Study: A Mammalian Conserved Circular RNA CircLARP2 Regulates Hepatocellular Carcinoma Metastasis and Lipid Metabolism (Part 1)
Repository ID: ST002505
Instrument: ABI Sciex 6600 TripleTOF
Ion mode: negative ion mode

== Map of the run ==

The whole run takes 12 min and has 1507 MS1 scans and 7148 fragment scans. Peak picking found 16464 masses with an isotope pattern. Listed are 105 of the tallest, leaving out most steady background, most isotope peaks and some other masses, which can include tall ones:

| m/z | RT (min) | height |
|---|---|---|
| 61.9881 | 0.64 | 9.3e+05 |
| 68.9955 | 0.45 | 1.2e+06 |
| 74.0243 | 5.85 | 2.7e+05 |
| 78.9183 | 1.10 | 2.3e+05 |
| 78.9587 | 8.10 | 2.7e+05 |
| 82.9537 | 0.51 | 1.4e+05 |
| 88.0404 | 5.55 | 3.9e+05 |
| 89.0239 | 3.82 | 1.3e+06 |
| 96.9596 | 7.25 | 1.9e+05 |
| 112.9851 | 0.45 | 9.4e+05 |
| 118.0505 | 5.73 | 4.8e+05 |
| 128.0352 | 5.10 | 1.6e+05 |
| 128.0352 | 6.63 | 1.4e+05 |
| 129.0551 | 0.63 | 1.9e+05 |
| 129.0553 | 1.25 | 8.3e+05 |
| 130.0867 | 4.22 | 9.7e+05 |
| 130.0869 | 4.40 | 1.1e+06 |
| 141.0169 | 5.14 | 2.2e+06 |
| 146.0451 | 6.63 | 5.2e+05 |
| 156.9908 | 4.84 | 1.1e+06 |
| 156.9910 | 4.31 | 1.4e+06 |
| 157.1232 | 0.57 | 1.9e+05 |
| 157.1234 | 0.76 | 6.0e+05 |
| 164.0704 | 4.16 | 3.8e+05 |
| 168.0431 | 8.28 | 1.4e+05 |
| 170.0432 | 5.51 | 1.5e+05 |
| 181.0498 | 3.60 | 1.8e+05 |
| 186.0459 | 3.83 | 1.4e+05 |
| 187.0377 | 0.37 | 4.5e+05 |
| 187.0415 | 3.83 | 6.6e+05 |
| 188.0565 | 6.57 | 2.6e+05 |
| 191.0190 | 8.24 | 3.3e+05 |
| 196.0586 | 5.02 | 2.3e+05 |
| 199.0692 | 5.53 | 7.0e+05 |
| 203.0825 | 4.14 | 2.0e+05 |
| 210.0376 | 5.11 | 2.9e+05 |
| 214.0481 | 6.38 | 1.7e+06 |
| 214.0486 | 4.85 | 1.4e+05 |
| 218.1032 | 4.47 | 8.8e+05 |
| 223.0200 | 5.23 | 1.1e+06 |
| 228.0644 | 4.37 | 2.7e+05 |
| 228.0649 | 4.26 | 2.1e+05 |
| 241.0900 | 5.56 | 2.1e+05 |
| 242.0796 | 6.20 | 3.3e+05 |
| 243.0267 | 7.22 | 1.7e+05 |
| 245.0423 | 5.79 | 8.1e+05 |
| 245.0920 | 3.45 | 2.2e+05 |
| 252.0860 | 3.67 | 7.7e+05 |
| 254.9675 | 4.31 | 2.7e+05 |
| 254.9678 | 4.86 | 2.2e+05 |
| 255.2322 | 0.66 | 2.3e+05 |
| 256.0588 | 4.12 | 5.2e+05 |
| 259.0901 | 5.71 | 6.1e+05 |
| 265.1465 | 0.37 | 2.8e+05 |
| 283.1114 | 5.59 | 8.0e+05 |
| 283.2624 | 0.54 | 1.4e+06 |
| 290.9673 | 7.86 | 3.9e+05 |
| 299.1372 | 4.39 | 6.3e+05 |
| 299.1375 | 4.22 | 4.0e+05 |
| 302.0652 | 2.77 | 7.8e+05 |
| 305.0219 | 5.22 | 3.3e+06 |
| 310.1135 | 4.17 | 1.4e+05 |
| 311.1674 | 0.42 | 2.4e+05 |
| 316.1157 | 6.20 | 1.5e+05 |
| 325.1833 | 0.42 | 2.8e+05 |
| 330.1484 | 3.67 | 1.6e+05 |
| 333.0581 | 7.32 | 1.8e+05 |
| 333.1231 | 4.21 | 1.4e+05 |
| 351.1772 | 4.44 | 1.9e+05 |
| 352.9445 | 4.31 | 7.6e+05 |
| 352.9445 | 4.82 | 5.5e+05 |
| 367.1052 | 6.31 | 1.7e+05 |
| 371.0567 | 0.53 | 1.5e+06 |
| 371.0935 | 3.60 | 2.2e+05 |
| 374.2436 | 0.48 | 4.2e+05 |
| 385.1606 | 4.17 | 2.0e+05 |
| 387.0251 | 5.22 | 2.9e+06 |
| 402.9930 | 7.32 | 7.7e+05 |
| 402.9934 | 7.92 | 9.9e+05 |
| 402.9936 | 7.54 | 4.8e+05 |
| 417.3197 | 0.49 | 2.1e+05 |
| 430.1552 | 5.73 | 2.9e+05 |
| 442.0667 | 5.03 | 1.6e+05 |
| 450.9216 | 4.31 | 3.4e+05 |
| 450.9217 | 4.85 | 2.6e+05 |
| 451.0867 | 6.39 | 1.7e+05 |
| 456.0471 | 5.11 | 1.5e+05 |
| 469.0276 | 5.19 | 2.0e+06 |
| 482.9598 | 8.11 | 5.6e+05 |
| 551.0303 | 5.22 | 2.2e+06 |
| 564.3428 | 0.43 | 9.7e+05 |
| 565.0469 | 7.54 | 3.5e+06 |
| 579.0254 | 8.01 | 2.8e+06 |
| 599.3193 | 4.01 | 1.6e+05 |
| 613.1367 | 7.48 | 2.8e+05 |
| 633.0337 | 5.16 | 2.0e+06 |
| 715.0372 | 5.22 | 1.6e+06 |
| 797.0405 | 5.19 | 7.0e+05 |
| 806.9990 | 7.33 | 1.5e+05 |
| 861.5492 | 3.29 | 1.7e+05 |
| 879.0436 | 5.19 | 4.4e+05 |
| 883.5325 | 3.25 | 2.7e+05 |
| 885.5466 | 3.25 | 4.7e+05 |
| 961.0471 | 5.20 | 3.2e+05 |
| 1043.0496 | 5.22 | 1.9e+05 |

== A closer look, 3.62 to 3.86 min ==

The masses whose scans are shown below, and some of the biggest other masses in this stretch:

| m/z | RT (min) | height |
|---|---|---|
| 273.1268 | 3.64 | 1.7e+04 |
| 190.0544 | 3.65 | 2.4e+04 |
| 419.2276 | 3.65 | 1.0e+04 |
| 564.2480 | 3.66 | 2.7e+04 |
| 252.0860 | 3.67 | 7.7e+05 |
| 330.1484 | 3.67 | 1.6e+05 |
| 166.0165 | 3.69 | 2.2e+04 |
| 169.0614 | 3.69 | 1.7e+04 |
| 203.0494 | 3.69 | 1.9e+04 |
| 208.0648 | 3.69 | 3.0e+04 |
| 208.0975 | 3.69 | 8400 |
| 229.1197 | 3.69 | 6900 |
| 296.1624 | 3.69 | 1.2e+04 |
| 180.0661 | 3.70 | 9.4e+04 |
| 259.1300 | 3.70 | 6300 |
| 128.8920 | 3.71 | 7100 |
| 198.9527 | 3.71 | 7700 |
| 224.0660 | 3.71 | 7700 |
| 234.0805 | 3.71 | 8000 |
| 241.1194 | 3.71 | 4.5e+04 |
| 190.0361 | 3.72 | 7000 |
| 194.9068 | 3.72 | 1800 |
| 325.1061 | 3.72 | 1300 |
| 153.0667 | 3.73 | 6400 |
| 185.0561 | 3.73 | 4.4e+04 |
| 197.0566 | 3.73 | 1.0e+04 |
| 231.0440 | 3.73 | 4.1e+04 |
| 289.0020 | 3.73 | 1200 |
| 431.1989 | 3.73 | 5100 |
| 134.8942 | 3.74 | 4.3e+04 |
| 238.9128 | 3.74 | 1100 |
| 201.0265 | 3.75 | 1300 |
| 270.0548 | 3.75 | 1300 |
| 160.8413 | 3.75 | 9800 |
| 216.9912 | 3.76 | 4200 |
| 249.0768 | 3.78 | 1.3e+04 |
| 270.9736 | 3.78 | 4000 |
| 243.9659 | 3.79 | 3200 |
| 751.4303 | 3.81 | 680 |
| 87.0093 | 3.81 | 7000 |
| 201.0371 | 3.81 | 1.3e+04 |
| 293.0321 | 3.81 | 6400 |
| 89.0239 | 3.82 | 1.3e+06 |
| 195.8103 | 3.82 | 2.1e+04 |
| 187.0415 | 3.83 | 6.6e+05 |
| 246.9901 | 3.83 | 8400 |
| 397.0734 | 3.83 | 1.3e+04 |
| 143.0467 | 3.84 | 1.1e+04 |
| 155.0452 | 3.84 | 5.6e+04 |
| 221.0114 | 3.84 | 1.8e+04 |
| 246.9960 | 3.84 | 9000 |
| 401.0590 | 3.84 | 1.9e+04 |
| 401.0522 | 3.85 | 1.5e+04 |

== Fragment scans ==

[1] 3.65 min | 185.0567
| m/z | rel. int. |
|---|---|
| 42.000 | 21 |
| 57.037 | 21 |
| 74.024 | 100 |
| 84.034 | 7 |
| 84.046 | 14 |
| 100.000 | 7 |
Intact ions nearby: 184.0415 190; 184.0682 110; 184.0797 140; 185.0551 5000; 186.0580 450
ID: Composition C7H9N2O4-; not identified further. Estimated probability 0.98. Likely class: Carboxylic acids and derivatives.
Peak formulas, by exact mass: 42.000 = CNO- (C6H9NO3 lost) | 74.024 = C2H4NO2- (C5H5NO2 lost) | 84.046 = C4H6NO- (C3H3NO3 lost)

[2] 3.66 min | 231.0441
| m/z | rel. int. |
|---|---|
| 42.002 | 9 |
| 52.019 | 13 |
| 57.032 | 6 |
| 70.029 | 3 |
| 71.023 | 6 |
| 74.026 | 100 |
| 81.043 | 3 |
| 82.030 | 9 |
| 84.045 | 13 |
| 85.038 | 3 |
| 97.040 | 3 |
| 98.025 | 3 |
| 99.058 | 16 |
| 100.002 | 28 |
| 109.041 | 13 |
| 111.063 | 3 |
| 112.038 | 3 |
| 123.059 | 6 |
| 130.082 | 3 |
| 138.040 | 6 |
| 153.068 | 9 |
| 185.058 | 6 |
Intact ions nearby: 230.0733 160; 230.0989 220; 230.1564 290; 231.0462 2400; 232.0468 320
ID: C8H11N2O4S-; most likely C8H12N2O4S as [M-H]-. No structure assigned. Estimated probability 0.93. Likely class: Carboxylic acids and derivatives.
Peak formulas, by exact mass: 52.019 = C3H2N- (C5H9NO4S lost) | 74.026 = C2H4NO2- (C6H7NO2S lost) | 82.030 = C4H4NO- (C4H7NO3S lost) | 84.045 = C4H6NO- (C4H5NO3S lost) | 99.058 = C4H7N2O- (C4H4O3S lost) | 100.002 = C3H2NO3- (C5H9NOS lost) | 109.041 = C5H5N2O- (C3H6O3S lost) | 138.040 = C7H8NS- (CH3NO4 lost) | 153.068 = C7H9N2O2- (CH2O2S lost) | 185.058 = C7H9N2O4- (CH2S lost)

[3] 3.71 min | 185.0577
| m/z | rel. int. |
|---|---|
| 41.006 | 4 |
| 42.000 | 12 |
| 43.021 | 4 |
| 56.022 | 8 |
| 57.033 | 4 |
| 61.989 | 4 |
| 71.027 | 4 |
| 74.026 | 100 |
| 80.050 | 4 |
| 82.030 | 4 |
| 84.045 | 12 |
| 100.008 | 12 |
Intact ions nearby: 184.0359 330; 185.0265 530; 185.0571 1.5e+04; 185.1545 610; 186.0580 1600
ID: C7H9N2O4-; most likely C7H10N2O4 as [M-H]-. No structure assigned. Estimated probability 0.97. Likely class: Carboxylic acids and derivatives.
Peak formulas, by exact mass: 42.000 = CNO- (C6H9NO3 lost) | 43.021 = C2H3O- (C5H6N2O3 lost) | 57.033 = C3H5O- (C4H4N2O3 lost) | 74.026 = C2H4NO2- (C5H5NO2 lost) | 80.050 = C5H6N- (C2H3NO4 lost) | 82.030 = C4H4NO- (C3H5NO3 lost) | 84.045 = C4H6NO- (C3H3NO3 lost)

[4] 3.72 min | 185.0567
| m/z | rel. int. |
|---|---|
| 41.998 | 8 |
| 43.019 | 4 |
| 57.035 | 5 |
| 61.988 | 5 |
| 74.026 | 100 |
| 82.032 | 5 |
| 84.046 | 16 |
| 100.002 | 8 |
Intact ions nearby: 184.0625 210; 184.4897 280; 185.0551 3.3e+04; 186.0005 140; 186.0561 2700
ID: Composition C7H9N2O4-; not identified further. Estimated probability 0.98. Likely class: Carboxylic acids and derivatives.
Peak formulas, by exact mass: 41.998 = CNO- (C6H9NO3 lost) | 57.035 = C3H5O- (C4H4N2O3 lost) | 74.026 = C2H4NO2- (C5H5NO2 lost) | 84.046 = C4H6NO- (C3H3NO3 lost) | 100.002 = C3H2NO3- (C4H7NO lost)

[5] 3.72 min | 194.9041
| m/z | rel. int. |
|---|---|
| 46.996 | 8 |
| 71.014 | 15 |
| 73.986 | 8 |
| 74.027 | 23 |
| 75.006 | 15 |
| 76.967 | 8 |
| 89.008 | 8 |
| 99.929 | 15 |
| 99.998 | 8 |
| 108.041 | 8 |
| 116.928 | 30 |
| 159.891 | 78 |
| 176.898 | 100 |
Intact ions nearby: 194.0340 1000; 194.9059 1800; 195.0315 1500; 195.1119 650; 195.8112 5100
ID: Reads as inorganic or metal-containing ion. Estimated probability 0.80. The spectrum may be mixed.

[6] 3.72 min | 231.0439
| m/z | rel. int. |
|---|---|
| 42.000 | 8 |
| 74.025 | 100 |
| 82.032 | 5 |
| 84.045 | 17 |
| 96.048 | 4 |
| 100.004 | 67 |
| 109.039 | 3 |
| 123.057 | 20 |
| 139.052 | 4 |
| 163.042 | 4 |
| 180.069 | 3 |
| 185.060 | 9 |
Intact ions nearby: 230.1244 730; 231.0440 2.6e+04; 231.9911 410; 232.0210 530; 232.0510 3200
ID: C8H11N2O4S-; most likely C8H12N2O4S as [M-H]-. No structure assigned. Estimated probability 0.96.
Peak formulas, by exact mass: 42.000 = CNO- (C7H11NO3S lost) | 74.025 = C2H4NO2- (C6H7NO2S lost) | 84.045 = C4H6NO- (C4H5NO3S lost) | 100.004 = C3H2NO3- (C5H9NOS lost) | 123.057 = C6H7N2O- (C2H4O3S lost)

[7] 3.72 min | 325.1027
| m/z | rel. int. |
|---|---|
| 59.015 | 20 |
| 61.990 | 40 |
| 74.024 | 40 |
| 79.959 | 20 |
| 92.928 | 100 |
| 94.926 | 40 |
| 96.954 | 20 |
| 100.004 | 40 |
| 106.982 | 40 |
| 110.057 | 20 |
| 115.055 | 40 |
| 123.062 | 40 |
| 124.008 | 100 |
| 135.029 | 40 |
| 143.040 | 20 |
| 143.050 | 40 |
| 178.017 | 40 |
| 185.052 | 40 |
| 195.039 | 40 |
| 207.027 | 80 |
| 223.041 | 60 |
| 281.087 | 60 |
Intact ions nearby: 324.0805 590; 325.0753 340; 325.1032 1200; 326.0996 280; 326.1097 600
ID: Small ions: 100.004 C3H2NO3-, 74.024 C2H4NO2-, 59.015 C2H3O2-. Often a marker: 74.024 (glycinate); isomers are possible. The spectrum may be mixed.

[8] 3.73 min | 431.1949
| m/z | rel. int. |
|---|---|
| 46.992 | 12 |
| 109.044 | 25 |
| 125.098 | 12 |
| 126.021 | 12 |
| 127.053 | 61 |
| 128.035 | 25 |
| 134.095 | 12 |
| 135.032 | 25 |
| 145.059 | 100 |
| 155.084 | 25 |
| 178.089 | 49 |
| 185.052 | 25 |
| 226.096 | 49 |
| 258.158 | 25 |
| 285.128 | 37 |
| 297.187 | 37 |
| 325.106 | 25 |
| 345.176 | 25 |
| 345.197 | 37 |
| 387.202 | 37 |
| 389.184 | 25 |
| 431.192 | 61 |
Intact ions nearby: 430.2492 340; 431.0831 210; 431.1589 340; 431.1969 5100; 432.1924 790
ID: Neutral losses: C2H2O to 389.184, CO2 to 387.202, C3H2O3 to 345.197.

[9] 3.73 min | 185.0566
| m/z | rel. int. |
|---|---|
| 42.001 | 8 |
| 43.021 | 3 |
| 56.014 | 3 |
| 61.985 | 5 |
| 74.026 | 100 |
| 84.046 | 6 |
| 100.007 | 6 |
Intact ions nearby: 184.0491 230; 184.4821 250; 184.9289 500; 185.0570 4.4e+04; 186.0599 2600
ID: Composition C7H9N2O4-; not identified further. Estimated probability 0.98. Likely class: Carboxylic acids and derivatives.
Peak formulas, by exact mass: 74.026 = C2H4NO2- (C5H5NO2 lost) | 84.046 = C4H6NO- (C3H3NO3 lost)

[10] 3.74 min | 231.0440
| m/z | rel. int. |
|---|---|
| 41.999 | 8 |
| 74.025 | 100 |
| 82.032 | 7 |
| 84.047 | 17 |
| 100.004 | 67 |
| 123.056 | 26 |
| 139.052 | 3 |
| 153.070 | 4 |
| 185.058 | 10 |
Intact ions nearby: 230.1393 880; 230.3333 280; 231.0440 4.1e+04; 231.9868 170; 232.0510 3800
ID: C8H11N2O4S-; most likely C8H12N2O4S as [M-H]-. No structure assigned. Estimated probability 0.96. Likely class: Carboxylic acids and derivatives.
Peak formulas, by exact mass: 41.999 = CNO- (C7H11NO3S lost) | 74.025 = C2H4NO2- (C6H7NO2S lost) | 84.047 = C4H6NO- (C4H5NO3S lost) | 100.004 = C3H2NO3- (C5H9NOS lost) | 123.056 = C6H7N2O- (C2H4O3S lost) | 185.058 = C7H9N2O4- (CH2S lost)

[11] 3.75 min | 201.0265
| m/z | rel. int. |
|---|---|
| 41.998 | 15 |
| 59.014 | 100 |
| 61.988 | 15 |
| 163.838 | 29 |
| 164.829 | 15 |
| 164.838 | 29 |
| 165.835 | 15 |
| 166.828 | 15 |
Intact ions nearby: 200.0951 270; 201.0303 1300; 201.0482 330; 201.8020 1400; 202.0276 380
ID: Tentative formulas, best first: C5H5N4O5-, score 0.41. Small ions: 59.014 C2H3O2-.

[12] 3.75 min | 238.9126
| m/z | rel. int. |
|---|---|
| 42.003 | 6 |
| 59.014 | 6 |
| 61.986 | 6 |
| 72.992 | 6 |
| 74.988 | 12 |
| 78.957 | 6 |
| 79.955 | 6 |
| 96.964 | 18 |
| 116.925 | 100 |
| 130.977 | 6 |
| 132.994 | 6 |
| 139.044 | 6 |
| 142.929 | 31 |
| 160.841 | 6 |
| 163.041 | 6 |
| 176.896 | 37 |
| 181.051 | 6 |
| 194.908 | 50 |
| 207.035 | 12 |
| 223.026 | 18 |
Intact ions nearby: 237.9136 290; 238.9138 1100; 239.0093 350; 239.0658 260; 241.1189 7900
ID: No annotation.

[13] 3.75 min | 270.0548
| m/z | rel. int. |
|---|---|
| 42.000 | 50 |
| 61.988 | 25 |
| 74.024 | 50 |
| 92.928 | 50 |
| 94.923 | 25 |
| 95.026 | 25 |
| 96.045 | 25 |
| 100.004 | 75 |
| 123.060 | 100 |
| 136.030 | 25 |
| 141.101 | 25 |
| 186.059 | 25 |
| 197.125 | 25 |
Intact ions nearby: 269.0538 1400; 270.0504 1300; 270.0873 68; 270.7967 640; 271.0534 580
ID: Best ion formula, uncertain: C9H17ClNO4S-. This ion alone may not settle the call. Estimated probability 0.68.
Peak formulas, by exact mass: 42.000 = CNO- | 74.024 = C2H4NO2- (C7H13ClO2S lost) | 95.026 = C3H8ClO- (C6H9NO3S lost) | 96.045 = C5H6NO- | 100.004 = C3H2NO3- | 186.059 = C8H12NO2S-

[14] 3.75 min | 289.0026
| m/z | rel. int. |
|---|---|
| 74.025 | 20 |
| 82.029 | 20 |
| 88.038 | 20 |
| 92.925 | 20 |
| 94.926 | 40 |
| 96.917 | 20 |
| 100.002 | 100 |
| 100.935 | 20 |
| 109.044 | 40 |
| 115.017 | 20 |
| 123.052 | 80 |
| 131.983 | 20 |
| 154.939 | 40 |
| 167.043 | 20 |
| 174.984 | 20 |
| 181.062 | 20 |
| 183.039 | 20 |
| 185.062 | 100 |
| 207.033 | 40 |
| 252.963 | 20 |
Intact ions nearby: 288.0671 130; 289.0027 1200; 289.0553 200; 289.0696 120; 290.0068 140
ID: Tentative formulas, best first: C10H10ClN2O4S-, score 0.17. Small ions: 74.025 C2H4NO2-. Often a marker: 74.025 (glycinate); isomers are possible.

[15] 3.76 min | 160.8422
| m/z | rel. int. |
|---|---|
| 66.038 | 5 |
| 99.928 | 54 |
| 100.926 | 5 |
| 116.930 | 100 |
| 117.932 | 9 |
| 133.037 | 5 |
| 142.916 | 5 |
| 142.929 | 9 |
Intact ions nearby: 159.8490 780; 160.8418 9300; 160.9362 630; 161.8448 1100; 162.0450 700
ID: Reads as inorganic or metal-containing ion. This scan alone may not settle the call. Estimated probability 0.78.

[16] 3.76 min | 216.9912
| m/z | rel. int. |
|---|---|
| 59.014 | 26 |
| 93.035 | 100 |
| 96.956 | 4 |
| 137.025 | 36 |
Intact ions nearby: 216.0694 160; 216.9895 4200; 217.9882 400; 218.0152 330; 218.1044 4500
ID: Best ion formula, uncertain: C8H6ClO5-. Estimated probability 0.60.
Peak formulas, by exact mass: 59.014 = C2H3O2- (C6H3ClO3 lost) | 93.035 = C6H5O- (C2HClO4 lost) | 137.025 = C7H5O3- (CHClO2 lost)

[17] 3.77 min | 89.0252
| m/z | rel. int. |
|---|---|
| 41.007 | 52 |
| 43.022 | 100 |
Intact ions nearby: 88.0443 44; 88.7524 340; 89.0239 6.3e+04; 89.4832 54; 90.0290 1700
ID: Composition C3H5O3-; not identified further. This scan alone may not settle the call.

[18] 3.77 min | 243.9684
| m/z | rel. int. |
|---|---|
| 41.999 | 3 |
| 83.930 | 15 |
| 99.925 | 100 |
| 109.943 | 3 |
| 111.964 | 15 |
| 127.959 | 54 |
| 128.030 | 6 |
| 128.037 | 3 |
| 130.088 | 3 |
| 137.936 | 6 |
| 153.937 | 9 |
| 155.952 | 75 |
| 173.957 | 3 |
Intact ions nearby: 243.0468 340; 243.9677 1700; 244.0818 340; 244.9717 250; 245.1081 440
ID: Reads as inorganic or metal-containing ion. Estimated probability 0.80.

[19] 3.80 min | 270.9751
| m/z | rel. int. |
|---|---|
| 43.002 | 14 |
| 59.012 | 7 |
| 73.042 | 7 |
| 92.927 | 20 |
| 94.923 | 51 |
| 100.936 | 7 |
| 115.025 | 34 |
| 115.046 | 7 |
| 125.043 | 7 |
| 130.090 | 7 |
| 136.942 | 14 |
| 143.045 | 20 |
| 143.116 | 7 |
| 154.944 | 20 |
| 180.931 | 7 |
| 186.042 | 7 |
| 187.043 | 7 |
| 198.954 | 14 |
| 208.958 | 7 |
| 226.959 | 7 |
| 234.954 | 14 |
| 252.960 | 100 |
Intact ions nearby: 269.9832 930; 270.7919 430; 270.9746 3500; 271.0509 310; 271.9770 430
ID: Neutral losses: 2 H2O to 234.954.

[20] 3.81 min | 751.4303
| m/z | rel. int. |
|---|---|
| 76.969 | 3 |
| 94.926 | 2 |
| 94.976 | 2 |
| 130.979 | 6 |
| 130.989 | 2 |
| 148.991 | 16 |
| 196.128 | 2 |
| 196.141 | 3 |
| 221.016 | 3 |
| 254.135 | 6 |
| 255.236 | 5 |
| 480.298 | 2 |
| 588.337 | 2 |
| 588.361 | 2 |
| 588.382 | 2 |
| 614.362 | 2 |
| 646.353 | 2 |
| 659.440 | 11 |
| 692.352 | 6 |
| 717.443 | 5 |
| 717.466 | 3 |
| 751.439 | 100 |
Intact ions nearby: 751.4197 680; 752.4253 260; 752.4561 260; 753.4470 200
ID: Neutral losses: H2S to 717.443, C3H9N to 692.352.

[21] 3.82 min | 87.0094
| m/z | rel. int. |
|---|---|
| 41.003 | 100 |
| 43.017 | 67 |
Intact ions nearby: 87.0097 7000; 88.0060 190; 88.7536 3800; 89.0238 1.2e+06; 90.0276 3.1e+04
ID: Composition C3H3O3-; not identified further. Estimated probability 1.00.
Peak formulas, by exact mass: 41.003 = C2HO- (CH2O2 lost)

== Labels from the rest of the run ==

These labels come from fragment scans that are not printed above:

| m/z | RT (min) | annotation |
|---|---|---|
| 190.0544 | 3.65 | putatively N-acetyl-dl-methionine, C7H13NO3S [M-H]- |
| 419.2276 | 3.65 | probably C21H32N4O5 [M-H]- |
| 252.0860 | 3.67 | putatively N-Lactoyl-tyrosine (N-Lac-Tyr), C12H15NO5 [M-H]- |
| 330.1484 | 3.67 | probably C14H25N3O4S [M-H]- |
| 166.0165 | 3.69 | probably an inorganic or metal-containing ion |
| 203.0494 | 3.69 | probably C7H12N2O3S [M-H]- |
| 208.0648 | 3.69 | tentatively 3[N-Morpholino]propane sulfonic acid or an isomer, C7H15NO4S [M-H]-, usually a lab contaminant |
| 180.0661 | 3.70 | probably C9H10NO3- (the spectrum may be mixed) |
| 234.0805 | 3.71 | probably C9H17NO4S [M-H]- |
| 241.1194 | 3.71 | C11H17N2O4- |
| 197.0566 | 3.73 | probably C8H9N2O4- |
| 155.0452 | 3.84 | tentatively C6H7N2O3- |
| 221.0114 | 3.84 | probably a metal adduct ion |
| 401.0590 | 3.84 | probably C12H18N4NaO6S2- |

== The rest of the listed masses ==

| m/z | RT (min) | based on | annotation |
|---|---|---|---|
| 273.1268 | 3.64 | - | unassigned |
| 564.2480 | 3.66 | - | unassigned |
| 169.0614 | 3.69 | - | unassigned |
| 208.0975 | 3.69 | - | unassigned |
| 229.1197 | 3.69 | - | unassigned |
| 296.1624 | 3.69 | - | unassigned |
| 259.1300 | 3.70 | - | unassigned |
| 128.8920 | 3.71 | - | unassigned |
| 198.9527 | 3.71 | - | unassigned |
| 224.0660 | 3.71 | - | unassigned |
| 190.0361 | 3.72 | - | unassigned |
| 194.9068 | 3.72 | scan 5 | probably an inorganic or metal-containing ion |
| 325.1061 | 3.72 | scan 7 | unassigned |
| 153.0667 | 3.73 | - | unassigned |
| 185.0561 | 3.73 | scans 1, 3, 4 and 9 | probably C7H10N2O4 [M-H]- |
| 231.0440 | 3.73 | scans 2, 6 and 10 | probably C8H12N2O4S [M-H]- |
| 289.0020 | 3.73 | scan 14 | unassigned |
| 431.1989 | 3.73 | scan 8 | unassigned |
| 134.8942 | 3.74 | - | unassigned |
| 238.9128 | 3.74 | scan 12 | unassigned |
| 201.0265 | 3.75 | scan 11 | unassigned |
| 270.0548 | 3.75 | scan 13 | tentatively C9H17ClNO4S- |
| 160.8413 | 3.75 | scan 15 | probably an inorganic or metal-containing ion |
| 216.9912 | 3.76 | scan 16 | tentatively C8H6ClO5- |
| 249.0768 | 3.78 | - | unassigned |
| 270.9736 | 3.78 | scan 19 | unassigned |
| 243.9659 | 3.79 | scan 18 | probably an inorganic or metal-containing ion |
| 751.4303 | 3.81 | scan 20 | unassigned |
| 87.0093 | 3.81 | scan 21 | C3H3O3- |
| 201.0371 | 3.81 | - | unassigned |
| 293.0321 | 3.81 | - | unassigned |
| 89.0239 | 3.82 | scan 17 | probably C3H5O3- |
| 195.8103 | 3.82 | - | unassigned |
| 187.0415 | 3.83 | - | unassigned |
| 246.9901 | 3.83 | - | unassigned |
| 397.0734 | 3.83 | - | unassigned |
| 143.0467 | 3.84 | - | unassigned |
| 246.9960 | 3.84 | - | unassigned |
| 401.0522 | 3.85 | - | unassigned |